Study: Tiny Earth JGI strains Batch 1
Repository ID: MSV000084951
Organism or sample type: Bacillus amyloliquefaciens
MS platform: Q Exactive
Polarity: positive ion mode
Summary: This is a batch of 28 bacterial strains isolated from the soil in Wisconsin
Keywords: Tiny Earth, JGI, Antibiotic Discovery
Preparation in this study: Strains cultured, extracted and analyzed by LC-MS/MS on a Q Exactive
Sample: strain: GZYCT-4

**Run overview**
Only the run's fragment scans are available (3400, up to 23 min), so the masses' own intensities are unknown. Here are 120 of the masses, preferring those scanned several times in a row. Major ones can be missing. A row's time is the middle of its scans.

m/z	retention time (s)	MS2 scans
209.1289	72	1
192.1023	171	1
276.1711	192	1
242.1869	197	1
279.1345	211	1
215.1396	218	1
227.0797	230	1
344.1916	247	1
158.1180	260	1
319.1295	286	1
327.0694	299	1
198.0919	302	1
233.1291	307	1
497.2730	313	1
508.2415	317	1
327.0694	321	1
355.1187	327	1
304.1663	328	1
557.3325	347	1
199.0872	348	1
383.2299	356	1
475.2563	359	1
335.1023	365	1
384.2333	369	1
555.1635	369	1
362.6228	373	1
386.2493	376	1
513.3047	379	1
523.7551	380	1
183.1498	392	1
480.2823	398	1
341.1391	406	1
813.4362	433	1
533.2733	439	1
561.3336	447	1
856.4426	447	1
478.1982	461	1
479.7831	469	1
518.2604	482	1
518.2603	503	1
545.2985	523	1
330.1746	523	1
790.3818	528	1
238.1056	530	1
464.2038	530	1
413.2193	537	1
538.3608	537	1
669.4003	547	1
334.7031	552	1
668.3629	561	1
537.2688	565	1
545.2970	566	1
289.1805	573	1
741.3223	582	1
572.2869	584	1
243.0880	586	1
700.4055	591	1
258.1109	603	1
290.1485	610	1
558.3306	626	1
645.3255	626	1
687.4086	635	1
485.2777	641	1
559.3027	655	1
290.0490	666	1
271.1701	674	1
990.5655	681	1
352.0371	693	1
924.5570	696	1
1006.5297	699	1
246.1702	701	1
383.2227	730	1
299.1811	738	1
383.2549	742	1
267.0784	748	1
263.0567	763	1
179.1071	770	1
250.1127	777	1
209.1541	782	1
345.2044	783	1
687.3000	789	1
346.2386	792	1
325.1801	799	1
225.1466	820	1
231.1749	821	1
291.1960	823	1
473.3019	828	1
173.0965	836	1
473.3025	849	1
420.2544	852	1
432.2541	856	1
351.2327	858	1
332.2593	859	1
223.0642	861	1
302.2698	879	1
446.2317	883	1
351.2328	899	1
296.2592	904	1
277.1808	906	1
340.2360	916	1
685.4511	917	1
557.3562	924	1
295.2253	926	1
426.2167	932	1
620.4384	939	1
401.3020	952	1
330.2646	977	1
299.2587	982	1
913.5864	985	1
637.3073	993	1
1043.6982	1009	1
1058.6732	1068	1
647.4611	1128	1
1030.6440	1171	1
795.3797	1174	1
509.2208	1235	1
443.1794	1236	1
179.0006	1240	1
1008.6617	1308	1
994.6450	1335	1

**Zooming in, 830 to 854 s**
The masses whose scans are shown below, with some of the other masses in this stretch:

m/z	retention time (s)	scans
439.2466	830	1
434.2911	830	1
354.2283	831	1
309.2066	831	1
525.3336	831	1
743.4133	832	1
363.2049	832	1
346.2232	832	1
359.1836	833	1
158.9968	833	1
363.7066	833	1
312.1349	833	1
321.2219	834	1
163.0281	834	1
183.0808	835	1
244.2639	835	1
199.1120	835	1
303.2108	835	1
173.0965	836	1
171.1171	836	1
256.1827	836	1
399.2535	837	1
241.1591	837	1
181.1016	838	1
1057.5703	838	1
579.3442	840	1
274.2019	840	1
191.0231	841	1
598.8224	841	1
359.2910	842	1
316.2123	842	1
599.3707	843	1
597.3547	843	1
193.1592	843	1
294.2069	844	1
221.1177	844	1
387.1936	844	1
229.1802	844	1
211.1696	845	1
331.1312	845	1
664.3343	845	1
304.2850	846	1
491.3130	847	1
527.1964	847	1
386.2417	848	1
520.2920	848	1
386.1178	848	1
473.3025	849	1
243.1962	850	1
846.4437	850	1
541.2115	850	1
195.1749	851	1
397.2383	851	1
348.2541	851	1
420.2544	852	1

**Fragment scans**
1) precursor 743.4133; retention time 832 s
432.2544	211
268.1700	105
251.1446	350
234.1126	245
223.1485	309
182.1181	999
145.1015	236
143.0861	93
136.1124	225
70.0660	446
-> Tentatively CC(C=CC=CC=CCNC(=O)C(CC(C)C)OC1OC(CO)C(O)C(O)C1O)=CC=CC=C(C)C(O)CC(=O)NC(C)=CC=CC=CC(C)C(=O)O or a related isomer (C40H58N2O11, [M+H]+).
Peak assignments: 70.0660 C4H8N+; 136.1124 C9H14N+; 143.0861 C11H11+; 145.1015 C11H13+; 182.1181 C10H16NO2+; 223.1485 C17H19+; 234.1126 C13H16NO3+; 251.1446 C18H19O+; 268.1700 C18H22NO+; 432.2544 C28H34NO3+
Ranked candidates for C40H58N2O11 [M+H]+: 25% CC(C=CC=CC=CCNC(=O)C(CC(C)C)OC1OC(CO)C(O)C(O)C1O)=CC=CC=C(C)C(O)CC(=O)NC(C)=CC=CC=CC(C)C(=O)O; 3% CC(C=CC=CC=CCNC(=O)C(O)CC(C)C)=CC=CC=C(C)C(O)CC(=O)NC(C)=CC=CC=CC(C)C(=O)OC1OC(CO)C(O)C(O)C1O; 72% none of these

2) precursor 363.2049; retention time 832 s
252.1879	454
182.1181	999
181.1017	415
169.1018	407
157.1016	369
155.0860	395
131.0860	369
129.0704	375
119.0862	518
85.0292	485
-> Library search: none. No confident formula. Fragments with one fitting formula: 169.1018 C13H13+, 157.1016 C12H13+, 155.0860 C12H11+, 131.0860 C10H11+, 129.0704 C10H9+, 119.0862 C9H11+, 85.0292 C4H5O2+.

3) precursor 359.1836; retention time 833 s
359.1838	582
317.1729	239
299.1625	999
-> Likely formula C19H28O5 ([M+Na]+, ion C19H28NaO5+).
Peak assignments: 299.1625 C17H24NaO3+ loss of C2H4O2; 317.1729 C17H26NaO4+ loss of C2H2O; 359.1838 precursor

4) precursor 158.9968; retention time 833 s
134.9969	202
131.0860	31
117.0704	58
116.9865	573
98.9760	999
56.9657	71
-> Reads as inorganic or metal-containing ion.

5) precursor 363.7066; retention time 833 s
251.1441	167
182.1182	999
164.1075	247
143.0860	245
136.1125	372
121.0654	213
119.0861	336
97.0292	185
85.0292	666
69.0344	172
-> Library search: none. No confident formula. Fragments with one fitting formula: 143.0860 C11H11+, 136.1125 C9H14N+, 121.0654 C8H9O+, 119.0861 C9H11+, 97.0292 C5H5O2+, 85.0292 C4H5O2+.

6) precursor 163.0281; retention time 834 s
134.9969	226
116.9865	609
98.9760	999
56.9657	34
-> Reads as inorganic or metal-containing ion.

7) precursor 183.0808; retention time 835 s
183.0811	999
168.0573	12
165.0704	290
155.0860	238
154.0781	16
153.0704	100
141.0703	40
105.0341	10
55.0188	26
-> Likely formula C13H10O ([M+H]+, ion C13H11O+).
Peak assignments: 55.0188 C3H3O+; 141.0703 C11H9+ loss of C2H2O; 153.0704 C12H9+ loss of CH2O; 155.0860 C12H11+ loss of CO; 165.0704 C13H9+ loss of H2O; 183.0811 precursor

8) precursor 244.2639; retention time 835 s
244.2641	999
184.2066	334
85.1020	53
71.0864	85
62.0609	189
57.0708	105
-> Tentatively 2-(tridecan-2-ylamino)ethanol, CCCCCCCCCCCC(C)NCCO or a related isomer (C15H33NO, [M+H]+).
Peak assignments: 57.0708 C4H9+; 62.0609 C2H8NO+; 71.0864 C5H11+; 85.1020 C6H13+; 184.2066 C12H26N+ loss of C3H8O; 244.2641 precursor

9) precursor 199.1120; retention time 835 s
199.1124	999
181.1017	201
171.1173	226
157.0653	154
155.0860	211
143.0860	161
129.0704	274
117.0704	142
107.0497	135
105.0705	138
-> Ion formula C14H15O+; adduct and structure open.
Peak assignments: 105.0705 C8H9+ loss of C6H6O; 107.0497 C7H7O+ loss of C7H8; 117.0704 C9H9+ loss of C5H6O; 129.0704 C10H9+ loss of C4H6O; 143.0860 C11H11+ loss of C3H4O; 155.0860 C12H11+ loss of C2H4O; 157.0653 C11H9O+ loss of C3H6; 171.1173 C13H15+ loss of CO; 181.1017 C14H13+ loss of H2O; 199.1124 precursor

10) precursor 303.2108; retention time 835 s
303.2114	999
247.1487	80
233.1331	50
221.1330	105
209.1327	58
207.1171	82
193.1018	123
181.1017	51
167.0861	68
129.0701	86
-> Best ion formula, uncertain: C23H27+. Another ion of the same compound would help confirm this.
Peak assignments: 129.0701 C10H9+; 167.0861 C13H11+; 181.1017 C14H13+; 193.1018 C15H13+; 207.1171 C16H15+ loss of C7H12; 209.1327 C16H17+ loss of C7H10; 221.1330 C17H17+ loss of C6H10; 233.1331 C18H17+ loss of C5H10; 247.1487 C19H19+ loss of C4H8; 303.2114 precursor

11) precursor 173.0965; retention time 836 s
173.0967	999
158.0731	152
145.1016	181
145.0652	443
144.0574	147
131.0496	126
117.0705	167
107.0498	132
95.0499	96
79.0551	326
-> Ion formula C12H13O+; adduct and structure open.
Peak assignments: 79.0551 C6H7+ loss of C6H6O; 95.0499 C6H7O+ loss of C6H6; 107.0498 C7H7O+ loss of C5H6; 117.0705 C9H9+ loss of C3H4O; 131.0496 C9H7O+ loss of C3H6; 144.0574 C10H8O+•; 145.0652 C10H9O+ loss of C2H4; 145.1016 C11H13+ loss of CO; 158.0731 C11H10O+•; 173.0967 precursor

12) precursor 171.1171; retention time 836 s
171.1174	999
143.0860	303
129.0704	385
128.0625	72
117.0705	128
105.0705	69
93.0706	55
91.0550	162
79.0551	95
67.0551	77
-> Ion formula C13H15+; adduct and structure open.
Peak assignments: 67.0551 C5H7+; 79.0551 C6H7+ loss of C7H8; 91.0550 C7H7+ loss of C6H8; 93.0706 C7H9+ loss of C6H6; 105.0705 C8H9+ loss of C5H6; 117.0705 C9H9+ loss of C4H6; 128.0625 C10H8+•; 129.0704 C10H9+ loss of C3H6; 143.0860 C11H11+ loss of C2H4; 171.1174 precursor

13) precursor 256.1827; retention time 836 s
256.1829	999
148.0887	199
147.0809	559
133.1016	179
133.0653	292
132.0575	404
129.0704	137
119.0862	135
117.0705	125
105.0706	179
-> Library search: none. No confident formula. Fragments with one fitting formula: 133.1016 C10H13+, 129.0704 C10H9+, 119.0862 C9H11+, 117.0705 C9H9+, 105.0706 C8H9+.

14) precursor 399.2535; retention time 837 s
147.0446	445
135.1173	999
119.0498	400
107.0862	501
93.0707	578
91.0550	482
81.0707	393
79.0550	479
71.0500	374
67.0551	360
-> Ion formula C25H35O4+; adduct and structure open.
Peak assignments: 67.0551 C5H7+; 71.0500 C4H7O+; 79.0550 C6H7+; 81.0707 C6H9+; 91.0550 C7H7+; 93.0707 C7H9+; 107.0862 C8H11+; 119.0498 C8H7O+; 135.1173 C10H15+; 147.0446 C9H7O2+

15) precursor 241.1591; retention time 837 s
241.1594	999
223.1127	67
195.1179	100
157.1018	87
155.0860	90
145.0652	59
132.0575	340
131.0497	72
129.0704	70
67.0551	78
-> Best ion formula, uncertain: C17H21O+.
Peak assignments: 67.0551 C5H7+; 129.0704 C10H9+; 131.0497 C9H7O+; 132.0575 C9H8O+•; 145.0652 C10H9O+ loss of C7H12; 155.0860 C12H11+ loss of C5H10O; 157.1018 C12H13+ loss of C5H8O; 195.1179 C15H15+ loss of C2H6O; 241.1594 precursor

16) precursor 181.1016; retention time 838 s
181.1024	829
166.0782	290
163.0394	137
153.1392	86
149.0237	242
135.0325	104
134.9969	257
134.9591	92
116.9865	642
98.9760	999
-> Best ion formula, uncertain: C14H13+. Possibly formed in the source. Much of the strong signal is not assigned to this ion.

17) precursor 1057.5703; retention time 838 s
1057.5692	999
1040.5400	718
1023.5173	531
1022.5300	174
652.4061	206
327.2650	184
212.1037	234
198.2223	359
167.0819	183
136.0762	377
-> Likely formula C49H76N12O14 ([M+H]+, ion C49H77N12O14+). Likely class: Carboxylic acids and derivatives.
Peak assignments: 136.0762 C8H10NO+; 167.0819 C8H11N2O2+; 198.2223 C13H28N+; 212.1037 C9H14N3O3+; 327.2650 C18H35N2O3+; 1057.5692 precursor
Ranked candidates for C49H76N12O14 [M+H]+: 17% Iturin A-4, CC(C)CCCCCCCCCC1CC(O)=NC(CC(N)=O)C(O)=NC(Cc2ccc(O)cc2)C(O)=NC(CC(N)=O)C(O)=NC(CCC(N)=O)C(=O)N2CCCC2C(O)=NC(CC(N)=O)C(O)=NC(CO)C(O)=N1; 4% C-15 iturin A, CCC(C)CCCCCCCCC1CC(=O)NC(CC(N)=O)C(=O)NC(Cc2ccc(O)cc2)C(=O)NC(CC(N)=O)C(=O)NC(CCC(N)=O)C(=O)N2CCCC2C(=O)NC(CC(N)=O)C(=O)NC(CO)C(=O)N1; 79% none of these

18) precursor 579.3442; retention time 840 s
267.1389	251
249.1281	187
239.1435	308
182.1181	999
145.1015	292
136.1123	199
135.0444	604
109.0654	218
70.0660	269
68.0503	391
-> Best ion formula, uncertain: C34H47N2O6+.
Peak assignments: 68.0503 C4H6N+; 70.0660 C4H8N+; 109.0654 C7H9O+; 135.0444 C8H7O2+; 136.1123 C9H14N+; 145.1015 C11H13+; 182.1181 C10H16NO2+; 239.1435 C17H19O+; 249.1281 C18H17O+; 267.1389 C18H19O2+

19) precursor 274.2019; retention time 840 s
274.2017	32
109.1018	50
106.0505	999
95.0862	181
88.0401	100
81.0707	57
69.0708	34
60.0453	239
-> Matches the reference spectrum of Ser-C11:0. Formula C14H27NO4, ion [M+H]+, structure CCCCCCCCCCC(=O)NC(CO)C(=O)O. The spectrum does not place double bonds or branches.
Peak assignments: 60.0453 C2H6NO+; 69.0708 C5H9+; 81.0707 C6H9+; 88.0401 C3H6NO2+; 95.0862 C7H11+; 106.0505 C3H8NO3+; 109.1018 C8H13+; 274.2017 precursor

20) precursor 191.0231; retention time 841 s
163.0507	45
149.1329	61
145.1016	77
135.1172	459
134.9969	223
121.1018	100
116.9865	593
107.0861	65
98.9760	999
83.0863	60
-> Reads as calcium adduct ion (CaC5H11O5+). This scan alone may not settle the call.

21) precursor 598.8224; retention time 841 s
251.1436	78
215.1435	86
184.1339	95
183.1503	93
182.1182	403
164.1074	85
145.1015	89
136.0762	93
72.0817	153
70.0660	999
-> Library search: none. No confident formula. Fragments with one fitting formula: 164.1074 C10H14NO+, 145.1015 C11H13+, 136.0762 C8H10NO+.

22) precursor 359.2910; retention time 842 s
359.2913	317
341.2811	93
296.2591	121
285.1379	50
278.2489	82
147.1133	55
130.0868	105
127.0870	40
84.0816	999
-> Likely formula C19H38N2O4 ([M+H]+, ion C19H39N2O4+). Likely class: Carboxylic acids and derivatives.
Peak assignments: 84.0816 C5H10N+; 130.0868 C6H12NO2+; 147.1133 C6H15N2O2+; 278.2489 C18H32NO+; 296.2591 C18H34NO2+ loss of CH5NO2; 341.2811 C19H37N2O3+ loss of H2O; 359.2913 precursor
Ranked candidates for C19H38N2O4 [M+H]+: 12% CCCCCCCCCCC(O)CC(=O)NC(CCCCN)C(=O)O (in silico); 88% none of these

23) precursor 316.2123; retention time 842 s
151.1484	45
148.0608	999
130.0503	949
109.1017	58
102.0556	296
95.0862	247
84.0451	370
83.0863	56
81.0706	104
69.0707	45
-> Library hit: Glu-C11:0; C16H29NO5; [M+H]+; C(=O)(O)CCC(NC(=O)CCCCCCCCCC)C(=O)O. The spectrum does not place double bonds or branches.
Peak assignments: 69.0707 C5H9+; 81.0706 C6H9+; 83.0863 C6H11+; 84.0451 C4H6NO+; 95.0862 C7H11+; 102.0556 C4H8NO2+; 109.1017 C8H13+; 130.0503 C5H8NO3+; 148.0608 C5H10NO4+; 151.1484 C11H19+

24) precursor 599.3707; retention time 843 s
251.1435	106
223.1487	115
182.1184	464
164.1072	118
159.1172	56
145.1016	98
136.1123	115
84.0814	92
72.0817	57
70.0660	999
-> Best ion formula, uncertain: C34H51N2O7+.
Peak assignments: 70.0660 C4H8N+; 72.0817 C4H10N+; 84.0814 C5H10N+; 136.1123 C9H14N+; 145.1016 C11H13+; 159.1172 C12H15+; 164.1072 C10H14NO+; 182.1184 C10H16NO2+; 223.1487 C17H19+; 251.1435 C18H19O+

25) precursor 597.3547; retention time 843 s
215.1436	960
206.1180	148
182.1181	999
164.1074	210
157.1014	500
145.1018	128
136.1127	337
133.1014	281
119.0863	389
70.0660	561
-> Best ion formula, uncertain: C34H49N2O7+.
Peak assignments: 70.0660 C4H8N+; 119.0863 C9H11+; 133.1014 C10H13+; 136.1127 C9H14N+; 145.1018 C11H13+; 157.1014 C12H13+; 164.1074 C10H14NO+; 182.1181 C10H16NO2+; 206.1180 C12H16NO2+; 215.1436 C15H19O+

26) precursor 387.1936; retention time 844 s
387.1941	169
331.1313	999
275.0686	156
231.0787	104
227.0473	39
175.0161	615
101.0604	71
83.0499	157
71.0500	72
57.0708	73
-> Best ion formula, uncertain: C21H27N2O5+.

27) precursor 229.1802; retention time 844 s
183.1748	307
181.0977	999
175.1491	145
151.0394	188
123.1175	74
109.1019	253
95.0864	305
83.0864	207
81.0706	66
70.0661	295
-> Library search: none. No confident formula. Neutral losses: CH2O2 to 183.1748, 3 H2O to 175.1491. Fragments with one fitting formula: 123.1175 C9H15+, 109.1019 C8H13+, 95.0864 C7H11+, 81.0706 C6H9+.

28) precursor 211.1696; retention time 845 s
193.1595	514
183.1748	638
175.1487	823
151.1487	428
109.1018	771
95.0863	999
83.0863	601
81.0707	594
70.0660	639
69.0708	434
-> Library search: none. No confident formula. Neutral losses: H2O to 193.1595, CO to 183.1748, 2 H2O to 175.1487, C2H4O2 to 151.1487. Fragments with one fitting formula: 151.1487 C11H19+, 109.1018 C8H13+, 95.0863 C7H11+, 83.0863 C6H11+, 81.0707 C6H9+.

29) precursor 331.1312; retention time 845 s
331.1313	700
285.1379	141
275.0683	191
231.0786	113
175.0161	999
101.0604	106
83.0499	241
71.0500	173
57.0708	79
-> Best ion formula, uncertain: C12H24N2NaO5S+. The call may need more than this one scan.
Peak assignments: 57.0708 C4H9+; 71.0500 C4H7O+; 83.0499 C5H7O+; 101.0604 C5H9O2+; 231.0786 C7H16N2NaO3S+; 275.0683 C8H16N2NaO5S+ loss of C4H8; 331.1313 precursor

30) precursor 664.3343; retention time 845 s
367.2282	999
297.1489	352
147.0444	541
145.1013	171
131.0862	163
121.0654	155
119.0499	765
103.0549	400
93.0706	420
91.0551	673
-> Best ion formula, uncertain: C34H50NO12+.
Peak assignments: 91.0551 C7H7+; 93.0706 C7H9+; 103.0549 C8H7+; 119.0499 C8H7O+; 121.0654 C8H9O+; 131.0862 C10H11+; 145.1013 C11H13+; 147.0444 C9H7O2+; 297.1489 C19H21O3+; 367.2282 C24H31O3+

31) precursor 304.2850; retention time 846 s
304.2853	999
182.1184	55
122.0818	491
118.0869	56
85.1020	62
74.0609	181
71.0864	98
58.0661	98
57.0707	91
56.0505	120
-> Tentatively N,N-bis(2-hydroxyethyl)tridecan-1-amine oxide, CCCCCCCCCCCCC[N+]([O-])(CCO)CCO or a related isomer (C17H37NO3, [M+H]+).
Peak assignments: 56.0505 C3H6N+; 57.0707 C4H9+; 58.0661 C3H8N+; 71.0864 C5H11+; 74.0609 C3H8NO+; 85.1020 C6H13+; 118.0869 C5H12NO2+; 122.0818 C4H12NO3+; 304.2853 precursor

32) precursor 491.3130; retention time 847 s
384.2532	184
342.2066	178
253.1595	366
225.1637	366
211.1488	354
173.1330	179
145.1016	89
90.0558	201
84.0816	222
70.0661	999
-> Best ion formula, uncertain: C27H43N2O6+.
Peak assignments: 70.0661 C4H8N+; 84.0816 C5H10N+; 90.0558 C3H8NO2+; 145.1016 C11H13+; 173.1330 C13H17+; 211.1488 C16H19+; 225.1637 C17H21+; 253.1595 C18H21O+; 384.2532 C21H36O6+•

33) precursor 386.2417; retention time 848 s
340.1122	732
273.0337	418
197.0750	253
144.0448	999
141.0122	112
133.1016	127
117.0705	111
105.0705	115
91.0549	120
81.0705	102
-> Ion formula C24H33O4+; adduct and structure open. What was isolated is the M+1 isotope of that ion.

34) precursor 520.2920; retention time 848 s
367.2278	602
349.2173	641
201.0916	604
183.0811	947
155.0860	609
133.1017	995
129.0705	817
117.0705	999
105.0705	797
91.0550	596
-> Likely formula C28H38O8 ([M+NH4]+, ion C28H42NO8+).
Peak assignments: 91.0550 C7H7+; 105.0705 C8H9+; 117.0705 C9H9+; 129.0705 C10H9+; 133.1017 C10H13+; 155.0860 C12H11+; 183.0811 C13H11O+; 201.0916 C13H13O2+; 367.2278 C24H31O3+
Ranked candidates for C28H38O8 [M+NH4]+: 41% 7-O-succinyl macrolactin A, CC1CCCC=CC=CC(O)CC(O)CC=CC=CC(OC(=O)CCC(=O)O)CC=CC=CC(=O)O1; 59% none of these

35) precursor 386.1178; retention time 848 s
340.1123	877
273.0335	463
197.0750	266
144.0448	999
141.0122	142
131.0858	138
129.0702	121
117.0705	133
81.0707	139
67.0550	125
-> Likely formula C19H19N3O4S ([M+H]+, ion C19H20N3O4S+).
Peak assignments: 67.0550 C5H7+; 81.0707 C6H9+; 117.0705 C9H9+; 129.0702 C10H9+; 131.0858 C10H11+; 141.0122 C5H5N2OS+; 144.0448 C9H6NO+; 197.0750 C9H13N2OS+; 273.0335 C13H9N2O3S+; 340.1123 C18H18N3O2S+ loss of CH2O2
Ranked candidates for C19H19N3O4S [M+H]+: 8% CC(C)CC(NC(=O)c1csc(C(=O)c2c[nH]c3ccccc23)n1)C(=O)O (in silico); 4% CCC(C)C(NC(=O)c1csc(C(=O)c2c[nH]c3ccccc23)n1)C(=O)O (in silico); 88% none of these

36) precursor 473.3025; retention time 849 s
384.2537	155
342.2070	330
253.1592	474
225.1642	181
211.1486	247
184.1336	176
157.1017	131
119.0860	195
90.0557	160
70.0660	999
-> Best ion formula, uncertain: C27H41N2O5+. Another ion of the same compound would help confirm this.
Peak assignments: 70.0660 C4H8N+; 90.0557 C3H8NO2+; 119.0860 C9H11+; 157.1017 C12H13+; 184.1336 C10H18NO2+; 211.1486 C16H19+; 225.1642 C17H21+; 253.1592 C18H21O+; 342.2070 C21H28NO3+; 384.2537 C24H34NO3+ loss of C3H7NO2

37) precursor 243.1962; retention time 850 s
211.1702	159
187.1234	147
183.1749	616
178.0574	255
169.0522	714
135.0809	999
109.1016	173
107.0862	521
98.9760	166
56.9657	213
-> Best ion formula, uncertain: C14H27O3+. Much of the strong signal is not assigned to this ion.

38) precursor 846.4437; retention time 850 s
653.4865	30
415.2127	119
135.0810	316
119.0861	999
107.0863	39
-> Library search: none. No confident formula. Fragments with one fitting formula: 135.0810 C9H11O+, 119.0861 C9H11+.

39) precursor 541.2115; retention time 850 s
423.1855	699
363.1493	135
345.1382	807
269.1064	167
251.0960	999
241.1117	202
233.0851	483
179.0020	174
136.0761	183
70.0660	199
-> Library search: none. No confident formula. Fragments with one fitting formula: 136.0761 C8H10NO+.

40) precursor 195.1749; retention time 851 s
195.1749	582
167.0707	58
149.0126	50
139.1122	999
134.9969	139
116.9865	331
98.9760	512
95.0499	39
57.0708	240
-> Likely formula C13H22O ([M+H]+, ion C13H23O+).
Peak assignments: 57.0708 C4H9+; 139.1122 C9H15O+ loss of C4H8; 195.1749 precursor

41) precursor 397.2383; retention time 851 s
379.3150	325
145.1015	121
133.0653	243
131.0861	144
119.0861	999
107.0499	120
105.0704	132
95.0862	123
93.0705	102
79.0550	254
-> Ion formula C25H33O4+; adduct and structure open.
Peak assignments: 79.0550 C6H7+; 93.0705 C7H9+; 95.0862 C7H11+; 105.0704 C8H9+; 107.0499 C7H7O+; 119.0861 C9H11+; 131.0861 C10H11+; 133.0653 C9H9O+; 145.1015 C11H13+

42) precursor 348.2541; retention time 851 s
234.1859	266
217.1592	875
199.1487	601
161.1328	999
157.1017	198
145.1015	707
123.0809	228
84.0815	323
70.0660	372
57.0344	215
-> Ion formula C21H34NO3+; adduct and structure open.
Peak assignments: 57.0344 C3H5O+; 70.0660 C4H8N+; 84.0815 C5H10N+; 123.0809 C8H11O+; 145.1015 C11H13+; 157.1017 C12H13+; 161.1328 C12H17+; 199.1487 C15H19+; 217.1592 C15H21O+; 234.1859 C15H24NO+

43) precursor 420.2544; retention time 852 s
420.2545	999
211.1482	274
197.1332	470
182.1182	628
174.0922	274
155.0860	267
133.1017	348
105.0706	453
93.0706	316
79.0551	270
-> Ion formula C27H34NO3+; adduct and structure open.
Peak assignments: 79.0551 C6H7+; 93.0706 C7H9+; 105.0706 C8H9+; 133.1017 C10H13+; 155.0860 C12H11+; 174.0922 C11H12NO+; 182.1182 C10H16NO2+; 197.1332 C15H17+; 211.1482 C16H19+; 420.2545 precursor

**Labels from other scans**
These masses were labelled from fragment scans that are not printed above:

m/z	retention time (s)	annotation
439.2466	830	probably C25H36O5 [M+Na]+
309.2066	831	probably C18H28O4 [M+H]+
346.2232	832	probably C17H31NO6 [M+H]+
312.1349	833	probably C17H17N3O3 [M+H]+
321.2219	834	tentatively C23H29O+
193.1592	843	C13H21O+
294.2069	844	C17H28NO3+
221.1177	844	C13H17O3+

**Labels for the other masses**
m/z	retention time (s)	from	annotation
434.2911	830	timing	probably [M+NH4]+ of the molecule that gives 439.2466 (C25H36O5)
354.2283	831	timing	probably [M+NH4]+ of the molecule that gives 359.1836 (C19H28O5)
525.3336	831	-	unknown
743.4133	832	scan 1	tentatively CC(C=CC=CC=CCNC(=O)C(CC(C)C)OC1OC(CO)C(O)C(O)C1O)=CC=CC=C(C)C(O)CC(=O)NC(C)=CC=CC=CC(C)C(=O)O or an isomer, C40H58N2O11 [M+H]+
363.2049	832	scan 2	unknown
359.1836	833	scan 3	probably C19H28O5 [M+Na]+
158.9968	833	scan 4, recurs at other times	probably an inorganic or metal-containing ion (perhaps background, or a peak's tail)
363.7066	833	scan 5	unknown
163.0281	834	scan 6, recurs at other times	probably an inorganic or metal-containing ion (perhaps background, or a peak's tail)
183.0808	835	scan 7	probably C13H10O [M+H]+
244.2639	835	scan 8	tentatively 2-(tridecan-2-ylamino)ethanol or an isomer, C15H33NO [M+H]+, usually a lab contaminant
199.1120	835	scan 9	C14H15O+
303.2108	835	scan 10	tentatively C23H27+
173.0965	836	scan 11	C12H13O+
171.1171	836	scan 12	C13H15+
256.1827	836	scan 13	unknown
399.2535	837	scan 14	C25H35O4+
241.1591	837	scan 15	tentatively C17H21O+
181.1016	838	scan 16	tentatively C14H13+ (the spectrum may be mixed)
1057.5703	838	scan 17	probably C49H76N12O14 [M+H]+
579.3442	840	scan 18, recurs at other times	tentatively C34H47N2O6+ (perhaps background, or a peak's tail)
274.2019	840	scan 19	putatively Ser-C11:0 or an isomer, C14H27NO4 [M+H]+
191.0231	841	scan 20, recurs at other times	probably a calcium adduct ion (perhaps background, or a peak's tail)
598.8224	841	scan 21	unknown
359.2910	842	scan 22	probably C19H38N2O4 [M+H]+
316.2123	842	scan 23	putatively Glu-C11:0 or an isomer, C16H29NO5 [M+H]+
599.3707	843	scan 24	tentatively C34H51N2O7+
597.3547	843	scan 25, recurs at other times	tentatively C34H49N2O7+ (perhaps background, or a peak's tail)
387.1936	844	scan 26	tentatively C21H27N2O5+
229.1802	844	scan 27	unknown
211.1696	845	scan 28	unknown
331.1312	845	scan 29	tentatively C12H24N2NaO5S+
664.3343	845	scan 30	tentatively C34H50NO12+
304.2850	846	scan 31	tentatively N,N-bis(2-hydroxyethyl)tridecan-1-amine oxide or an isomer, C17H37NO3 [M+H]+, usually a lab contaminant
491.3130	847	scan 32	tentatively C27H43N2O6+
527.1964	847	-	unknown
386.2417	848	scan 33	perhaps an isotope peak of C24H33O4+
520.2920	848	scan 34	probably C28H38O8 [M+NH4]+
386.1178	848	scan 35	probably C19H19N3O4S [M+H]+
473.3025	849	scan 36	tentatively C27H41N2O5+
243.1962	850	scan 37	tentatively C14H27O3+ (the spectrum may be mixed)
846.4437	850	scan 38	unknown
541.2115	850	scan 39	unknown
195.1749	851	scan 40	probably C13H22O [M+H]+
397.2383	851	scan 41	C25H33O4+
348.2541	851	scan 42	C21H34NO3+
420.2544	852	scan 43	C27H34NO3+

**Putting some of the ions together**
- At 830 s, 2 masses probably come from one molecule, C25H36O5: 439.2466 [M+Na]+ and 434.2911 [M+NH4]+.
- At 833 s, 2 masses probably come from one molecule, C19H28O5: 359.1836 [M+Na]+ and 354.2283 [M+NH4]+.